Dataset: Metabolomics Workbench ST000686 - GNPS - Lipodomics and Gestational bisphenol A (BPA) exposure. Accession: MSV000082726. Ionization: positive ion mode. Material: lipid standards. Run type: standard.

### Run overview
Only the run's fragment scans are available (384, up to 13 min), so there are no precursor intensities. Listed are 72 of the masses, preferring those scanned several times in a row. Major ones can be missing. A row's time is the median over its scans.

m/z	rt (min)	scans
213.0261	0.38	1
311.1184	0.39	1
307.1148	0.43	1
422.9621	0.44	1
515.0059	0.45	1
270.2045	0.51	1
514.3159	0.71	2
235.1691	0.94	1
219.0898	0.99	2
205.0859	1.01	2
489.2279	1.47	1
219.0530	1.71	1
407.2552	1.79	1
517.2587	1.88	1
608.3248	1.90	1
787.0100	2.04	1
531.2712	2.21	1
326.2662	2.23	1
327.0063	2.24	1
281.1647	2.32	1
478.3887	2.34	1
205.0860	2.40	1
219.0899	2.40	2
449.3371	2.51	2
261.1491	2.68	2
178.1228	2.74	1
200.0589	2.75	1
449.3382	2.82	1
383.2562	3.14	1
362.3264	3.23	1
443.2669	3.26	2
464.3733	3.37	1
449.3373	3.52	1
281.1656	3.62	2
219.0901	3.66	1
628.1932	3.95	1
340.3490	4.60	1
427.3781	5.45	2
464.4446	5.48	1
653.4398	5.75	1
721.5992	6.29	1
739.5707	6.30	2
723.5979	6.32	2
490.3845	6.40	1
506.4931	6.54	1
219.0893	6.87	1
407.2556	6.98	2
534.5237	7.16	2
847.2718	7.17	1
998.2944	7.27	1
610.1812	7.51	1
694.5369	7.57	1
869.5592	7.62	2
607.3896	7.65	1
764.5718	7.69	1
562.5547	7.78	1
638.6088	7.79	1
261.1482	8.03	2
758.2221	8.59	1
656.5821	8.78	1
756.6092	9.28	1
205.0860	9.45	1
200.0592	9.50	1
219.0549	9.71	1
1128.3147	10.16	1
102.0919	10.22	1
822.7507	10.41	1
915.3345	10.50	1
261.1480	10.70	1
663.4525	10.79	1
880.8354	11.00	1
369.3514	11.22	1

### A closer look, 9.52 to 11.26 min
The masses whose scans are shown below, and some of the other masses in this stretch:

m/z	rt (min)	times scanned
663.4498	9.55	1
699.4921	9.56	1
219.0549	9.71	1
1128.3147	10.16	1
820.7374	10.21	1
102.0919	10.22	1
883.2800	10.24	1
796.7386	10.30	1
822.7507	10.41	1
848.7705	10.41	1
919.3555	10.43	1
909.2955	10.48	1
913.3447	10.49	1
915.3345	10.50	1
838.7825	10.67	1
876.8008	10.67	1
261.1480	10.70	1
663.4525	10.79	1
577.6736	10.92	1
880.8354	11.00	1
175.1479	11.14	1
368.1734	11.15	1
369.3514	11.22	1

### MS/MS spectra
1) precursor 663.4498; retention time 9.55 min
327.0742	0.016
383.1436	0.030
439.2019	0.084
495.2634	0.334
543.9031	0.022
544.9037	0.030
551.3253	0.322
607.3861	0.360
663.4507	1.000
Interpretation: [M+H]+ of Tris(2,4-di-tert-butylphenyl)phosphate (C42H63O4P); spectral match. CC(C)(C)c1ccc(OP(=O)(Oc2ccc(C(C)(C)C)cc2C(C)(C)C)Oc2ccc(C(C)(C)C)cc2C(C)(C)C)c(C(C)(C)C)c1. Belongs to Organic phosphoric acids and derivatives.
Assigned peaks:
  663.4507: C42H64O4P+ (precursor)
  607.3861: C38H56O4P+ (loss of C4H8)
  551.3253: C34H48O4P+
  495.2634: C30H40O4P+
  439.2019: C26H32O4P+

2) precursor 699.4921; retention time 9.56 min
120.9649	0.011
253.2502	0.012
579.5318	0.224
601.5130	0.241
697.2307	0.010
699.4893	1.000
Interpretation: C37H73NaO8P+; most likely C37H73O8P as [M+Na]+. No structure assigned. Estimated probability 0.99. Class: Glycerophospholipids.
Assigned peaks:
  699.4893: C37H73NaO8P+ (precursor)
  601.5130: C37H70NaO4+ (loss of H3PO4)
  579.5318: C35H72NaO4+
  253.2502: C17H33O+

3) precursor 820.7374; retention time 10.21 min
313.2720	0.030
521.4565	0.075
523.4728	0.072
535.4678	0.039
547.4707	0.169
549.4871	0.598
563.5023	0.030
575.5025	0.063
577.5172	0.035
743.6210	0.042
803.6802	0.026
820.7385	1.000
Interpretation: Level 3: TG 48:2 | C51H94O6 | [M+NH4]+.
Assigned peaks:
  820.7385: C51H98NO6+ (precursor)
  577.5172: C37H69O4+
  575.5025: C37H67O4+
  563.5023: C36H67O4+
  549.4871: C35H65O4+
  547.4707: C35H63O4+
  535.4678: C34H63O4+
  523.4728: C33H63O4+
  521.4565: C33H61O4+
  313.2720: C19H37O3+

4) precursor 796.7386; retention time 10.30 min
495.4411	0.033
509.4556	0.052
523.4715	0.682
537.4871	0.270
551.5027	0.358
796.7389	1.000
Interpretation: triacylglycerol; TG 46:0; C49H94O6; [M+NH4]+.
Assigned peaks:
  796.7389: C49H98NO6+ (precursor)
  551.5027: C35H67O4+
  537.4871: C34H65O4+
  523.4715: C33H63O4+
  509.4556: C32H61O4+
  495.4411: C31H59O4+

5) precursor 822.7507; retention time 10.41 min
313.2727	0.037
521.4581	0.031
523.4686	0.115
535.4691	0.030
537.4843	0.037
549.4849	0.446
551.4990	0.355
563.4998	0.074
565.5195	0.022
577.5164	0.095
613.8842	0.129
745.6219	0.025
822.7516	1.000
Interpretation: Lipid: TG 48:1 (C51H96O6, [M+NH4]+).
Assigned peaks:
  822.7516: C51H100NO6+ (precursor)
  577.5164: C37H69O4+
  565.5195: C36H69O4+
  563.4998: C36H67O4+
  551.4990: C35H67O4+
  549.4849: C35H65O4+
  537.4843: C34H65O4+
  535.4691: C34H63O4+
  523.4686: C33H63O4+
  521.4581: C33H61O4+
  313.2727: C19H37O3+

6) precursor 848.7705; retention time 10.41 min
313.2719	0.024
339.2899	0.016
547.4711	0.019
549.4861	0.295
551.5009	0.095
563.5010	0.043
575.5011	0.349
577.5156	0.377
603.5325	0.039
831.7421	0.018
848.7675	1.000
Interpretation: triacylglycerol; TG 50:2; C53H98O6; [M+NH4]+.
Assigned peaks:
  848.7675: C53H102NO6+ (precursor)
  831.7421: C53H99O6+ (loss of NH3)
  603.5325: C39H71O4+
  577.5156: C37H69O4+
  575.5011: C37H67O4+
  563.5010: C36H67O4+
  551.5009: C35H67O4+
  549.4861: C35H65O4+
  547.4711: C35H63O4+
  339.2899: C21H39O3+
  313.2719: C19H37O3+

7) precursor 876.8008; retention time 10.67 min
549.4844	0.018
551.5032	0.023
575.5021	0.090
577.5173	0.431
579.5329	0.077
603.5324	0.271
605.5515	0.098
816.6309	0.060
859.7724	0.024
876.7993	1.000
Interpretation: Level 3: TG 52:2 | C55H102O6 | [M+NH4]+.
Assigned peaks:
  876.7993: C55H106NO6+ (precursor)
  859.7724: C55H103O6+ (loss of NH3)
  605.5515: C39H73O4+
  603.5324: C39H71O4+
  579.5329: C37H71O4+
  577.5173: C37H69O4+
  575.5021: C37H67O4+
  551.5032: C35H67O4+
  549.4844: C35H65O4+

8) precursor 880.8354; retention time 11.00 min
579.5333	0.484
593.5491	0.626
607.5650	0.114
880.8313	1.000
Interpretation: [M+NH4]+ of TG 52:0, C55H106O6 (rule-based lipid annotation).
Assigned peaks:
  880.8313: C55H110NO6+ (precursor)
  607.5650: C39H75O4+
  593.5491: C38H73O4+
  579.5333: C37H71O4+

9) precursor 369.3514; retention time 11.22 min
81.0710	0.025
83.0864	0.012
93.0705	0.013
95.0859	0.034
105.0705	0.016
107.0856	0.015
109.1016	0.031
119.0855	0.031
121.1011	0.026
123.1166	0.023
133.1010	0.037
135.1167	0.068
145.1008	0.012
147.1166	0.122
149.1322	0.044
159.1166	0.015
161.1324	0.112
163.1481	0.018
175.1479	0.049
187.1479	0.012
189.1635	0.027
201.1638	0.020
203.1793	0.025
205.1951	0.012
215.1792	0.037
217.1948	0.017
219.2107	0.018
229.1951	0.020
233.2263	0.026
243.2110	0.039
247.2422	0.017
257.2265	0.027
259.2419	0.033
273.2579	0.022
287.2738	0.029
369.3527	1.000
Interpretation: The ion is C27H45+. Estimated probability 1.00. Class: Steroids and steroid derivatives.
Assigned peaks:
  369.3527: C27H45+ (precursor)
  287.2738: C21H35+ (loss of C6H10)
  273.2579: C20H33+ (loss of C7H12)
  259.2419: C19H31+
  257.2265: C19H29+
  247.2422: C18H31+
  243.2110: C18H27+
  233.2263: C17H29+
  229.1951: C17H25+
  219.2107: C16H27+
  217.1948: C16H25+
  215.1792: C16H23+
  205.1951: C15H25+
  203.1793: C15H23+
  201.1638: C15H21+
  189.1635: C14H21+
  187.1479: C14H19+
  175.1479: C13H19+
  163.1481: C12H19+
  161.1324: C12H17+
  159.1166: C12H15+
  149.1322: C11H17+
  147.1166: C11H15+
  145.1008: C11H13+
  135.1167: C10H15+
  133.1010: C10H13+
  123.1166: C9H15+
  121.1011: C9H13+
  119.0855: C9H11+
  109.1016: C8H13+
  107.0856: C8H11+
  105.0705: C8H9+
  95.0859: C7H11+
  93.0705: C7H9+
  83.0864: C6H11+

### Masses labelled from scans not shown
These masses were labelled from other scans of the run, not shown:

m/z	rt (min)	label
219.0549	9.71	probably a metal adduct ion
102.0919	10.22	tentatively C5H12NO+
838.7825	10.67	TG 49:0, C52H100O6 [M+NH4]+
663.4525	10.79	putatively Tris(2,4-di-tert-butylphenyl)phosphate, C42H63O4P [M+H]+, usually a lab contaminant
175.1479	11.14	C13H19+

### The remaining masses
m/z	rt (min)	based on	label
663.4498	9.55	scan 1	putatively Tris(2,4-di-tert-butylphenyl)phosphate, C42H63O4P [M+H]+, usually a lab contaminant
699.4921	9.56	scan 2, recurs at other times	probably C37H73O8P [M+Na]+ (perhaps background, or a peak's tail)
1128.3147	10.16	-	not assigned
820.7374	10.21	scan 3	TG 48:2, C51H94O6 [M+NH4]+
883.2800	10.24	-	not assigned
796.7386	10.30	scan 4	TG 46:0, C49H94O6 [M+NH4]+
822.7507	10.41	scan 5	TG 48:1, C51H96O6 [M+NH4]+
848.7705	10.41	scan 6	TG 50:2, C53H98O6 [M+NH4]+
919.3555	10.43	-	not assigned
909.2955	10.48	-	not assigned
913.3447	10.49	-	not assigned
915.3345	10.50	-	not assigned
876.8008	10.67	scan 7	TG 52:2, C55H102O6 [M+NH4]+
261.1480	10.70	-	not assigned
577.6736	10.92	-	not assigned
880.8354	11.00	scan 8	TG 52:0, C55H106O6 [M+NH4]+
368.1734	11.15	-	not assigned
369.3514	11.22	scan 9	C27H45+